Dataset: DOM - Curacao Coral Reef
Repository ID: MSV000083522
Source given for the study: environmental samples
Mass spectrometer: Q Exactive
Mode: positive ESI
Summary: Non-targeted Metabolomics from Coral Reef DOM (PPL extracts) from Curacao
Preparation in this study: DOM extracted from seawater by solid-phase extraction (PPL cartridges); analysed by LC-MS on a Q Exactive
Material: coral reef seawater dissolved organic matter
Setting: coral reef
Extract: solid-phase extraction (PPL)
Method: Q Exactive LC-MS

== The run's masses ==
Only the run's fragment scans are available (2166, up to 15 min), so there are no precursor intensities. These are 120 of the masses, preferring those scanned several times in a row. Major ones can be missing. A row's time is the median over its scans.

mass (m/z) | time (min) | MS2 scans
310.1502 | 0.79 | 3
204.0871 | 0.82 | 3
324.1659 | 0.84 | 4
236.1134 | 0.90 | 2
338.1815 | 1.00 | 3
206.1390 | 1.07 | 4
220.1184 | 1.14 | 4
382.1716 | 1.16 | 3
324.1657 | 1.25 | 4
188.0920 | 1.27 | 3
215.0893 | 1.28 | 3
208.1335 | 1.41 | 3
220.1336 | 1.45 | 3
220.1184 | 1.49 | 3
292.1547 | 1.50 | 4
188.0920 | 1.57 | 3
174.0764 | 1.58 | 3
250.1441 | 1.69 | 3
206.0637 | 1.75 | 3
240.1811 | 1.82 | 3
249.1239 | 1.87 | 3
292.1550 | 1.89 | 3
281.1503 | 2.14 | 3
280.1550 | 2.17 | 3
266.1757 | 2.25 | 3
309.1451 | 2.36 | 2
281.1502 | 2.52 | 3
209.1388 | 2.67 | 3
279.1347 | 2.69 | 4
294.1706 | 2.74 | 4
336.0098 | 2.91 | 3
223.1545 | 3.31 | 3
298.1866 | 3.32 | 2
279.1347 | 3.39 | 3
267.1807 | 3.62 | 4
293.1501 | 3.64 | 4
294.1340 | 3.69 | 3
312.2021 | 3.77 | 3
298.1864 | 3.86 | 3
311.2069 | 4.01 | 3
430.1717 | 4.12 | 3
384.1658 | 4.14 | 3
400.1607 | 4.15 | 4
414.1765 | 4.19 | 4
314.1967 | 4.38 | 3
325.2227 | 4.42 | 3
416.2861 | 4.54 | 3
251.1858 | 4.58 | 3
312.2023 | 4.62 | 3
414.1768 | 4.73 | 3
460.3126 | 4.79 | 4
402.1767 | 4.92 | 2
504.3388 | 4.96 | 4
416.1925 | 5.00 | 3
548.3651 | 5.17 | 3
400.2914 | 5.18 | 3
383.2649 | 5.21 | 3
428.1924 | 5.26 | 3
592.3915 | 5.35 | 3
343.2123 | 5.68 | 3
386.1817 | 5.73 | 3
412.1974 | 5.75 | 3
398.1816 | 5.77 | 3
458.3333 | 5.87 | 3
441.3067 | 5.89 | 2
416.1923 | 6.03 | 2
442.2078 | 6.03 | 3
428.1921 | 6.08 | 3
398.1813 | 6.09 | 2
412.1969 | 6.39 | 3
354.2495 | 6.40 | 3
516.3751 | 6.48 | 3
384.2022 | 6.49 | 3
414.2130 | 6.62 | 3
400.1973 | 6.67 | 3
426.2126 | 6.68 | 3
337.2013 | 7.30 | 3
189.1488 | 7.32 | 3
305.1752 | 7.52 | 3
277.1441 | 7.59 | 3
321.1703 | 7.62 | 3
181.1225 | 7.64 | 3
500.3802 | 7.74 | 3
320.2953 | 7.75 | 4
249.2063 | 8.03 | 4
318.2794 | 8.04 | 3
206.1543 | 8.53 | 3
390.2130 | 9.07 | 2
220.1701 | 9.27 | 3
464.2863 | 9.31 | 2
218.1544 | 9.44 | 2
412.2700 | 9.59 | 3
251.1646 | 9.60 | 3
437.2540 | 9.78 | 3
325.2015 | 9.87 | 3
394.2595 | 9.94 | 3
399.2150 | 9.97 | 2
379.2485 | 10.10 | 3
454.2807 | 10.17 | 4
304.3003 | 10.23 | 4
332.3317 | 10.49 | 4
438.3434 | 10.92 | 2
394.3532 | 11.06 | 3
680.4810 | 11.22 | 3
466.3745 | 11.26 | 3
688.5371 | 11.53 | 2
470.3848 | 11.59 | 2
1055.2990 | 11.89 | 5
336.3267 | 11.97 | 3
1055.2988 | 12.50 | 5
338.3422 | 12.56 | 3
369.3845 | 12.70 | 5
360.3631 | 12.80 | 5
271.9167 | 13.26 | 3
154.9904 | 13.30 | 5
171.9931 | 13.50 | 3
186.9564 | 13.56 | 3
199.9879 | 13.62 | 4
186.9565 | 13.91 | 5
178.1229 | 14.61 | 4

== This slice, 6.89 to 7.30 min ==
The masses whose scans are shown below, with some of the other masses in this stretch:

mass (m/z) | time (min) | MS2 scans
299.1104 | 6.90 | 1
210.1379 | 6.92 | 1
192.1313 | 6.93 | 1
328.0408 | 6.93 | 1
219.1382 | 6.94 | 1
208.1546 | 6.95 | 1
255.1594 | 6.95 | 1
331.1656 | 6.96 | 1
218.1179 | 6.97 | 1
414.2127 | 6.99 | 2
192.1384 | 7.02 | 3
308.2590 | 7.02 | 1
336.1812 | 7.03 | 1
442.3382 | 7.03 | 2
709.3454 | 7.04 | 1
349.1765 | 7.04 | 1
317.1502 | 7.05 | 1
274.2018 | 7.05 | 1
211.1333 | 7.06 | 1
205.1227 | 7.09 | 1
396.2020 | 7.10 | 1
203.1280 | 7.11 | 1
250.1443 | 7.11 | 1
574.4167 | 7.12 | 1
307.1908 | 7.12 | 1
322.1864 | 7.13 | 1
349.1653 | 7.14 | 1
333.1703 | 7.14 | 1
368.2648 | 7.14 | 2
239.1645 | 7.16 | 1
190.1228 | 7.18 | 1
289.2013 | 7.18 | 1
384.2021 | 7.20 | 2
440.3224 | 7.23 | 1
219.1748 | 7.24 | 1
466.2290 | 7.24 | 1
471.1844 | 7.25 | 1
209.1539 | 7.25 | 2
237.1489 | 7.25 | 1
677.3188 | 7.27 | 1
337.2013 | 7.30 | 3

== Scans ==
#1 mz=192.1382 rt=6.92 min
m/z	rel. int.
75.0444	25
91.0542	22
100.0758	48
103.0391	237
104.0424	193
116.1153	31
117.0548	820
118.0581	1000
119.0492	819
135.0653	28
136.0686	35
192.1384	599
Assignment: The ion is C12H18NO+. Some main peaks are unassigned, so the spectrum may be mixed.

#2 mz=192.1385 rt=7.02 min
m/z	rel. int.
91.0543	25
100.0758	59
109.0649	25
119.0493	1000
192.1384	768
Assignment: The ion is C12H18NO+. Likely class: Benzene and substituted derivatives.
Assigned peaks: 192.1384: precursor | 119.0493: C8H7O+ (loss of C4H11N) | 100.0758: C5H10NO+ (loss of C7H8)

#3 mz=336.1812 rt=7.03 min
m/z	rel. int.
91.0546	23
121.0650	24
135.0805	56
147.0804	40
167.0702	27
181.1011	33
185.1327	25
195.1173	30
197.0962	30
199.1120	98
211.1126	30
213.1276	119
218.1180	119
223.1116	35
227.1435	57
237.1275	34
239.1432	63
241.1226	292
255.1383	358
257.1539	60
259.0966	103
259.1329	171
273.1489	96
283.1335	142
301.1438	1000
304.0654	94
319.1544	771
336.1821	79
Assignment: Ion C18H26NO5+, likely [M+NH4]+ of C18H22O5; structure open.
Assigned peaks: 336.1821: precursor | 319.1544: C18H23O5+ (loss of NH3) | 301.1438: C18H21O4+ (loss of H2O + NH3) | 283.1335: C18H19O3+ (loss of 2 H2O + NH3) | 273.1489: C17H21O3+ (loss of CH5NO2) | 259.1329: C16H19O3+ (loss of C2H7NO2) | 259.0966: C15H15O4+ | 257.1539: C17H21O2+ (loss of CH5NO3) | 255.1383: C17H19O2+ | 241.1226: C16H17O2+ | 239.1432: C17H19O+ | 227.1435: C16H19O+ | 218.1180: C13H16NO2+ | 213.1276: C15H17O+ | 199.1120: C14H15O+ | 147.0804: C10H11O+ | 135.0805: C9H11O+

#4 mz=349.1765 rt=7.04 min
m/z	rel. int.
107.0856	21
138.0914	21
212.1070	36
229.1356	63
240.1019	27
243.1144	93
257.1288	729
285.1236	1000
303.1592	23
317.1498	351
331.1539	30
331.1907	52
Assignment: Ion C18H25N2O5+, likely [M+H]+ of C18H24N2O5; structure open.
Assigned peaks: 317.1498: C17H21N2O4+ (loss of CH4O) | 285.1236: C16H17N2O3+ | 257.1288: C15H17N2O2+ (loss of C3H8O3)

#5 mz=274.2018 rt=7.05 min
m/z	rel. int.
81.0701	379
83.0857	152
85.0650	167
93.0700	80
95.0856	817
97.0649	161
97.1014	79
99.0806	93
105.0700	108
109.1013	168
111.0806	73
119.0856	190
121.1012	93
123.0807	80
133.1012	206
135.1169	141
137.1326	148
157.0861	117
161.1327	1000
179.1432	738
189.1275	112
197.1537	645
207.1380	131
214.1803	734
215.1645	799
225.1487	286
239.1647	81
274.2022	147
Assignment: The ion is C14H28NO4+.
Assigned peaks: 274.2022: precursor | 239.1647: C14H23O3+ (loss of H2O + NH3) | 225.1487: C13H21O3+ | 215.1645: C12H23O3+ (loss of C2H5NO) | 214.1803: C12H24NO2+ (loss of C2H4O2) | 207.1380: C13H19O2+ | 197.1537: C12H21O2+ (loss of C2H7NO2) | 189.1275: C13H17O+ | 179.1432: C12H19O+ | 161.1327: C12H17+ | 157.0861: C8H13O3+ | 137.1326: C10H17+ | 135.1169: C10H15+ | 133.1012: C10H13+ | 123.0807: C8H11O+ | 121.1012: C9H13+ | 119.0856: C9H11+ | 111.0806: C7H11O+ | 109.1013: C8H13+ | 105.0700: C8H9+ | 99.0806: C6H11O+ | 97.1014: C7H13+ | 97.0649: C6H9O+ | 95.0856: C7H11+ | 93.0700: C7H9+ | 85.0650: C5H9O+ | 83.0857: C6H11+ | 81.0701: C6H9+

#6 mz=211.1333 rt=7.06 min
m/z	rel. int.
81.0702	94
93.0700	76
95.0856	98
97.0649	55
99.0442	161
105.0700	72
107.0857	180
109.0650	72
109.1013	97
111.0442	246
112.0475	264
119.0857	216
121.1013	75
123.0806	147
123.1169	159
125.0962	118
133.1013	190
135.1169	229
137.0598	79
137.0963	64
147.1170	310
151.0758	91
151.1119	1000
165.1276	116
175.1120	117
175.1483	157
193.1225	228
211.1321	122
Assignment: Ion C12H19O3+, likely [M+H]+ of C12H18O3; structure open.
Structure candidates for C12H18O3 [M+H]+, most likely first: Jasmonic acid, CCC=CCC1C(=O)CCC1CC(=O)O: 0.14 | other: 0.86
Assigned peaks: 211.1321: precursor | 193.1225: C12H17O2+ (loss of H2O) | 175.1120: C12H15O+ (loss of 2 H2O) | 165.1276: C11H17O+ (loss of CH2O2) | 151.1119: C10H15O+ (loss of C2H4O2) | 151.0758: C9H11O2+ (loss of C3H8O) | 147.1170: C11H15+ (loss of CH2O2 + H2O) | 137.0963: C9H13O+ (loss of C3H6O2) | 137.0598: C8H9O2+ (loss of C4H10O) | 135.1169: C10H15+ (loss of C2H4O3) | 133.1013: C10H13+ (loss of C2H6O3) | 125.0962: C8H13O+ (loss of C4H6O2) | 123.1169: C9H15+ (loss of C3H4O3) | 123.0806: C8H11O+ (loss of C4H8O2) | 121.1013: C9H13+ (loss of C3H6O3) | 119.0857: C9H11+ (loss of C3H8O3) | 111.0442: C6H7O2+ | 109.1013: C8H13+ | 109.0650: C7H9O+ | 107.0857: C8H11+ | 105.0700: C8H9+ | 99.0442: C5H7O2+ | 97.0649: C6H9O+ | 95.0856: C7H11+ | 93.0700: C7H9+ | 81.0702: C6H9+

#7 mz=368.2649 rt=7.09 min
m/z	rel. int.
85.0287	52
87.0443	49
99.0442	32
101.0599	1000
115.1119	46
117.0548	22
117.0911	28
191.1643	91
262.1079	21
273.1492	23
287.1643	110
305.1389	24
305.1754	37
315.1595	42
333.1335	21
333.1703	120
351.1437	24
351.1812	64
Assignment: Ion C17H38NO7+, likely [M+NH4]+ of C17H34O7; structure open.
Assigned peaks: 191.1643: C10H23O3+ | 115.1119: C7H15O+ | 101.0599: C5H9O2+ | 87.0443: C4H7O2+ | 85.0287: C4H5O2+

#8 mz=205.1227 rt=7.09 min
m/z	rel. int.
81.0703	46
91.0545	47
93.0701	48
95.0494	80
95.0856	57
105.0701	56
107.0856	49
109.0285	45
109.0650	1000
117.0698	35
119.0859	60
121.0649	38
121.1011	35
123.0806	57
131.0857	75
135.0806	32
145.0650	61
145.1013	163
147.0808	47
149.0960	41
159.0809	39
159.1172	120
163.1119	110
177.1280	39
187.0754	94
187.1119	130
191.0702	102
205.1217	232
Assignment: The ion is C13H17O2+.
Assigned peaks: 205.1217: precursor | 187.1119: C13H15O+ (loss of H2O) | 163.1119: C11H15O+ (loss of C2H2O) | 159.1172: C12H15+ (loss of CH2O2) | 149.0960: C10H13O+ (loss of C3H4O) | 147.0808: C10H11O+ (loss of C3H6O) | 145.1013: C11H13+ (loss of C2H4O2) | 145.0650: C10H9O+ (loss of C3H8O) | 131.0857: C10H11+ (loss of C3H6O2) | 123.0806: C8H11O+ (loss of C5H6O) | 119.0859: C9H11+ (loss of C4H6O2) | 109.0650: C7H9O+ (loss of C6H8O) | 109.0285: C6H5O2+ (loss of C7H12) | 107.0856: C8H11+ (loss of C5H6O2) | 105.0701: C8H9+ | 95.0856: C7H11+ | 95.0494: C6H7O+ | 93.0701: C7H9+ | 91.0545: C7H7+ | 81.0703: C6H9+

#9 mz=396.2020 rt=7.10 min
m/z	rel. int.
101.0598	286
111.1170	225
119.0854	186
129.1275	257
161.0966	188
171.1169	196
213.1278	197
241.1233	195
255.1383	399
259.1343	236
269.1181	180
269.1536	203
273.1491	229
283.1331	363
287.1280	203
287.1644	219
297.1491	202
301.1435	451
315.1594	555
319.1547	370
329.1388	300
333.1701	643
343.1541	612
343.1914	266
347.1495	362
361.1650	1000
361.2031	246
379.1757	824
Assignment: Ion C20H30NO7+, likely [M+NH4]+ of C20H26O7; structure open.
Assigned peaks: 379.1757: C20H27O7+ (loss of NH3) | 361.1650: C20H25O6+ (loss of H2O + NH3) | 347.1495: C19H23O6+ | 343.1541: C20H23O5+ (loss of 2 H2O + NH3) | 333.1701: C19H25O5+ (loss of CH5NO2) | 329.1388: C19H21O5+ | 319.1547: C18H23O5+ (loss of C2H7NO2) | 315.1594: C19H23O4+ | 301.1435: C18H21O4+ | 297.1491: C19H21O3+ | 287.1644: C18H23O3+ | 287.1280: C17H19O4+ | 283.1331: C18H19O3+ | 273.1491: C17H21O3+ | 269.1536: C18H21O2+ | 269.1181: C17H17O3+ | 255.1383: C17H19O2+ | 213.1278: C15H17O+ | 171.1169: C13H15+ | 161.0966: C11H13O+ | 129.1275: C8H17O+ | 119.0854: C9H11+ | 111.1170: C8H15+ | 101.0598: C5H9O2+

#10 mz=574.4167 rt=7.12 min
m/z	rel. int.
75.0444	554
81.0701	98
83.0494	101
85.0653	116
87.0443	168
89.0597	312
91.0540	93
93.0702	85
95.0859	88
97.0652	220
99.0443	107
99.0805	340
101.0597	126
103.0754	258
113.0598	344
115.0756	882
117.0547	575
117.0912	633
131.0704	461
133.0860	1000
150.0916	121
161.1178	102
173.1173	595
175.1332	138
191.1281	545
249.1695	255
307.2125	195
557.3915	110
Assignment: Ion C27H60NO11+, likely [M+NH4]+ of C27H56O11; structure open.
Assigned peaks: 557.3915: C27H57O11+ (loss of NH3) | 307.2125: C15H31O6+ | 249.1695: C12H25O5+ | 191.1281: C9H19O4+ | 175.1332: C9H19O3+ | 173.1173: C9H17O3+ | 161.1178: C8H17O3+ | 150.0916: C9H12NO+ | 133.0860: C6H13O3+ | 131.0704: C6H11O3+ | 117.0912: C6H13O2+ | 117.0547: C5H9O3+ | 115.0756: C6H11O2+ | 113.0598: C6H9O2+ | 103.0754: C5H11O2+ | 101.0597: C5H9O2+ | 99.0805: C6H11O+ | 99.0443: C5H7O2+ | 97.0652: C6H9O+ | 95.0859: C7H11+ | 93.0702: C7H9+ | 91.0540: C7H7+ | 89.0597: C4H9O2+ | 87.0443: C4H7O2+ | 85.0653: C5H9O+ | 83.0494: C5H7O+ | 81.0701: C6H9+ | 75.0444: C3H7O2+

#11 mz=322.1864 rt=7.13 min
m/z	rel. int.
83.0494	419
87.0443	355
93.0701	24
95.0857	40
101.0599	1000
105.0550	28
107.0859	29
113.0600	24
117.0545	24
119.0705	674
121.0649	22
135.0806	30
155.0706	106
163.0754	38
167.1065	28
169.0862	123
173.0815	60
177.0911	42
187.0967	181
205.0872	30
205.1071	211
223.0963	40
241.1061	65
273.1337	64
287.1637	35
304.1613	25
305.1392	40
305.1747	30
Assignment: Ion C14H28NO7+, likely [M+NH4]+ of C14H24O7; structure open.
Structure candidates for C14H24O7 [M+NH4]+, most likely first: COC(=O)CC(C)OC(=O)CC(C)OC(=O)CC(C)OC: 0.14 | other: 0.86
Assigned peaks: 273.1337: C13H21O6+ | 223.0963: C12H15O4+ | 205.1071: C9H17O5+ | 187.0967: C9H15O4+ | 177.0911: C11H13O2+ | 173.0815: C8H13O4+ | 169.0862: C9H13O3+ | 155.0706: C8H11O3+ | 119.0705: C5H11O3+ | 101.0599: C5H9O2+ | 87.0443: C4H7O2+ | 83.0494: C5H7O+

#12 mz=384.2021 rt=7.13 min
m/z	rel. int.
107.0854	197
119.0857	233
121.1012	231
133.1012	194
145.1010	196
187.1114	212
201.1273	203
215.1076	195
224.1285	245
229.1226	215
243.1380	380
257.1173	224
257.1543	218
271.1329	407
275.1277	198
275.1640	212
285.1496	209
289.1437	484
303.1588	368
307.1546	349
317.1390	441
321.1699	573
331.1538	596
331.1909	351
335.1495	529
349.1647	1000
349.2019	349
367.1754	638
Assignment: The ion is C19H30NO7+.
Assigned peaks: 367.1754: C19H27O7+ (loss of NH3) | 349.1647: C19H25O6+ (loss of H2O + NH3) | 335.1495: C18H23O6+ | 331.1538: C19H23O5+ (loss of 2 H2O + NH3) | 321.1699: C18H25O5+ (loss of CH5NO2) | 317.1390: C18H21O5+ | 307.1546: C17H23O5+ (loss of C2H7NO2) | 303.1588: C18H23O4+ | 289.1437: C17H21O4+ | 285.1496: C18H21O3+ | 275.1640: C17H23O3+ | 275.1277: C16H19O4+ | 271.1329: C17H19O3+ | 257.1543: C17H21O2+ | 257.1173: C16H17O3+ | 243.1380: C16H19O2+ | 224.1285: C12H18NO3+ | 201.1273: C14H17O+ | 187.1114: C13H15O+ | 145.1010: C11H13+ | 133.1012: C10H13+ | 121.1012: C9H13+ | 119.0857: C9H11+ | 107.0854: C8H11+

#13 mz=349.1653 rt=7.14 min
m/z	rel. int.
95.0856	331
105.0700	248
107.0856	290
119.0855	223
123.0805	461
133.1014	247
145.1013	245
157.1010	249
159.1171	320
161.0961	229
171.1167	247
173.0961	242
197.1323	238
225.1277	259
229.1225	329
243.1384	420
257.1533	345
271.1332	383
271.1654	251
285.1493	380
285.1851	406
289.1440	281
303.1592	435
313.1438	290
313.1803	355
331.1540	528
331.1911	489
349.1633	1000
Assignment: The ion is C19H25O6+.
Assigned peaks: 349.1633: precursor | 331.1540: C19H23O5+ (loss of H2O) | 313.1438: C19H21O4+ (loss of 2 H2O) | 303.1592: C18H23O4+ (loss of CH2O2) | 289.1440: C17H21O4+ (loss of C2H4O2) | 285.1493: C18H21O3+ (loss of CH2O2 + H2O) | 271.1332: C17H19O3+ (loss of C2H6O3) | 257.1533: C17H21O2+ (loss of C2H4O4) | 243.1384: C16H19O2+ | 229.1225: C15H17O2+ | 225.1277: C16H17O+ | 197.1323: C15H17+ | 173.0961: C12H13O+ | 171.1167: C13H15+ | 161.0961: C11H13O+ | 159.1171: C12H15+ | 157.1010: C12H13+ | 145.1013: C11H13+ | 133.1014: C10H13+ | 123.0805: C8H11O+ | 119.0855: C9H11+ | 107.0856: C8H11+ | 105.0700: C8H9+ | 95.0856: C7H11+

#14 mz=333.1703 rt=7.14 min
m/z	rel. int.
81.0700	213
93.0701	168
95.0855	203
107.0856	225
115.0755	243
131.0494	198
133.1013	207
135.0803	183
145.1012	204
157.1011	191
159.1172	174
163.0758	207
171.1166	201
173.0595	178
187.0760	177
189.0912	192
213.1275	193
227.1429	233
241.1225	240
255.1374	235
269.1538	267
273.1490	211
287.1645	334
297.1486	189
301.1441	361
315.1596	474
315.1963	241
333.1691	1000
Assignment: The ion is C19H25O5+.
Assigned peaks: 333.1691: precursor | 315.1596: C19H23O4+ (loss of H2O) | 301.1441: C18H21O4+ (loss of CH4O) | 297.1486: C19H21O3+ (loss of 2 H2O) | 287.1645: C18H23O3+ (loss of CH2O2) | 273.1490: C17H21O3+ (loss of C2H4O2) | 269.1538: C18H21O2+ (loss of CH2O2 + H2O) | 255.1374: C17H19O2+ (loss of C2H6O3) | 241.1225: C16H17O2+ (loss of C3H8O3) | 227.1429: C16H19O+ | 213.1275: C15H17O+ | 189.0912: C12H13O2+ | 187.0760: C12H11O2+ | 173.0595: C11H9O2+ | 171.1166: C13H15+ | 163.0758: C10H11O2+ | 159.1172: C12H15+ | 157.1011: C12H13+ | 145.1012: C11H13+ | 135.0803: C9H11O+ | 133.1013: C10H13+ | 131.0494: C9H7O+ | 115.0755: C6H11O2+ | 107.0856: C8H11+ | 95.0855: C7H11+ | 93.0701: C7H9+ | 81.0700: C6H9+

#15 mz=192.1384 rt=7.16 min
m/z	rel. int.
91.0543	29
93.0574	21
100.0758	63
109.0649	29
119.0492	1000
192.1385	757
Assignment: The ion is C12H18NO+. Likely class: Benzene and substituted derivatives.
Assigned peaks: 192.1385: precursor | 119.0492: C8H7O+ (loss of C4H11N) | 100.0758: C5H10NO+ (loss of C7H8)

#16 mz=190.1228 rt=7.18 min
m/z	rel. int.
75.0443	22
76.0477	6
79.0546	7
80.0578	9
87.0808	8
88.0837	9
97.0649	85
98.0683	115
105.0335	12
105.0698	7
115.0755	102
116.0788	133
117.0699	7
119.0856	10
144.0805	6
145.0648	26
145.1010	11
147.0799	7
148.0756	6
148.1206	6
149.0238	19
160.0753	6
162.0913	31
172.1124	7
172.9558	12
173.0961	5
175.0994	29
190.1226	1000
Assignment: Tentative composition C12H16NO+.

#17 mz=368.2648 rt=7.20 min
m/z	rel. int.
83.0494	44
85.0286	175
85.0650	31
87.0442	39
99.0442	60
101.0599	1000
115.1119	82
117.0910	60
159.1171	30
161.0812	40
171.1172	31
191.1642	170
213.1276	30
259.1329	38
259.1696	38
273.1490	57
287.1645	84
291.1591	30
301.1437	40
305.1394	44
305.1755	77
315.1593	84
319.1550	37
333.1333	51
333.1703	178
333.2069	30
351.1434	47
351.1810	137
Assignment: Ion C17H38NO7+, likely [M+NH4]+ of C17H34O7; structure open.
Assigned peaks: 191.1642: C10H23O3+ | 161.0812: C7H13O4+ | 117.0910: C6H13O2+ | 115.1119: C7H15O+ | 101.0599: C5H9O2+ | 99.0442: C5H7O2+ | 85.0286: C4H5O2+ | 83.0494: C5H7O+

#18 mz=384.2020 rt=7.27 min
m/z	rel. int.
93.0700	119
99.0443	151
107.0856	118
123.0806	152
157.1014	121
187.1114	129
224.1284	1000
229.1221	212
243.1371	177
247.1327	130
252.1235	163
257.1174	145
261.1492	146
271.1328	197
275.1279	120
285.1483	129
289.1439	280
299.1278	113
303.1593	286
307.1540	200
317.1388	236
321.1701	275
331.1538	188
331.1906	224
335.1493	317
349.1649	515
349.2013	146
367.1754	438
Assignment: The ion is C19H30NO7+.
Assigned peaks: 367.1754: C19H27O7+ (loss of NH3) | 349.1649: C19H25O6+ (loss of H2O + NH3) | 335.1493: C18H23O6+ | 331.1538: C19H23O5+ (loss of 2 H2O + NH3) | 321.1701: C18H25O5+ (loss of CH5NO2) | 317.1388: C18H21O5+ | 307.1540: C17H23O5+ (loss of C2H7NO2) | 303.1593: C18H23O4+ | 299.1278: C18H19O4+ | 289.1439: C17H21O4+ | 285.1483: C18H21O3+ | 275.1279: C16H19O4+ | 271.1328: C17H19O3+ | 261.1492: C16H21O3+ | 257.1174: C16H17O3+ | 252.1235: C13H18NO4+ | 247.1327: C15H19O3+ | 224.1284: C12H18NO3+ | 187.1114: C13H15O+ | 157.1014: C12H13+ | 123.0806: C8H11O+ | 107.0856: C8H11+ | 99.0443: C5H7O2+ | 93.0700: C7H9+

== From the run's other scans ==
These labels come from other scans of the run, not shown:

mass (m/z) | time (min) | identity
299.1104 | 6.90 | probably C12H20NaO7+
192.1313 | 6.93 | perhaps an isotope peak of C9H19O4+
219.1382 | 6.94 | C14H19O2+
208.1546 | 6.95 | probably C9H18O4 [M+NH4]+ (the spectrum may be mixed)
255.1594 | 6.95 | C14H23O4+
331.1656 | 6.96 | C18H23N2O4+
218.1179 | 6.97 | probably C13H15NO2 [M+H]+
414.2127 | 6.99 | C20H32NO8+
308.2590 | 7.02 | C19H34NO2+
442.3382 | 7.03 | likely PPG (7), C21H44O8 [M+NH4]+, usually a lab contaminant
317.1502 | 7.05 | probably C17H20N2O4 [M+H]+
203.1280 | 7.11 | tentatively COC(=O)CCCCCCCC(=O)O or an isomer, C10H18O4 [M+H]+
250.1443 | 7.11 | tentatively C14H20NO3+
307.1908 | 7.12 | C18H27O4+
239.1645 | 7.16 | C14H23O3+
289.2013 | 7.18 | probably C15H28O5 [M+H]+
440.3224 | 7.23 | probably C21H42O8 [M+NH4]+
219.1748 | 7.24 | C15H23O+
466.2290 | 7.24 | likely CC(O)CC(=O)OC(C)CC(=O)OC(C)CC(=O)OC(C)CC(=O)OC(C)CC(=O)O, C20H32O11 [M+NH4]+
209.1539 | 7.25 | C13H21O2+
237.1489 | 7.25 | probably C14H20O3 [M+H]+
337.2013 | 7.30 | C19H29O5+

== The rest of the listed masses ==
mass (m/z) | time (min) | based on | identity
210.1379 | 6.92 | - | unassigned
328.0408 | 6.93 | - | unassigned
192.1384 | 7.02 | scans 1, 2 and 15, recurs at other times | probably C12H18NO+ (the spectrum may be mixed) (perhaps background, or a peak's tail)
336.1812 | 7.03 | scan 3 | probably C18H22O5 [M+NH4]+
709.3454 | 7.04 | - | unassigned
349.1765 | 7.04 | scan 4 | probably C18H24N2O5 [M+H]+
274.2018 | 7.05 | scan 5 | C14H28NO4+
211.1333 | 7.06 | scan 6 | probably C12H18O3 [M+H]+
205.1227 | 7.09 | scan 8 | C13H17O2+
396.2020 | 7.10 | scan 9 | probably C20H26O7 [M+NH4]+
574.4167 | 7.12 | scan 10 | probably C27H56O11 [M+NH4]+
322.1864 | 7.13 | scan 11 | probably C14H24O7 [M+NH4]+
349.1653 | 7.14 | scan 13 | C19H25O6+
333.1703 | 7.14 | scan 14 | C19H25O5+
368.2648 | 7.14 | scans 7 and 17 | probably C17H34O7 [M+NH4]+
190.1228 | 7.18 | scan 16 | tentatively C12H16NO+
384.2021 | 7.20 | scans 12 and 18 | C19H30NO7+
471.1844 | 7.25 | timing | probably [M+Na]+ of the molecule that gives 466.2290 (C20H32O11)
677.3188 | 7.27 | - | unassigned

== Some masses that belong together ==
- At 7.24 min, 2 masses probably come from one molecule, likely CC(O)CC(=O)OC(C)CC(=O)OC(C)CC(=O)OC(C)CC(=O)OC(C)CC(=O)O (C20H32O11): 466.2290 [M+NH4]+ and 471.1844 [M+Na]+.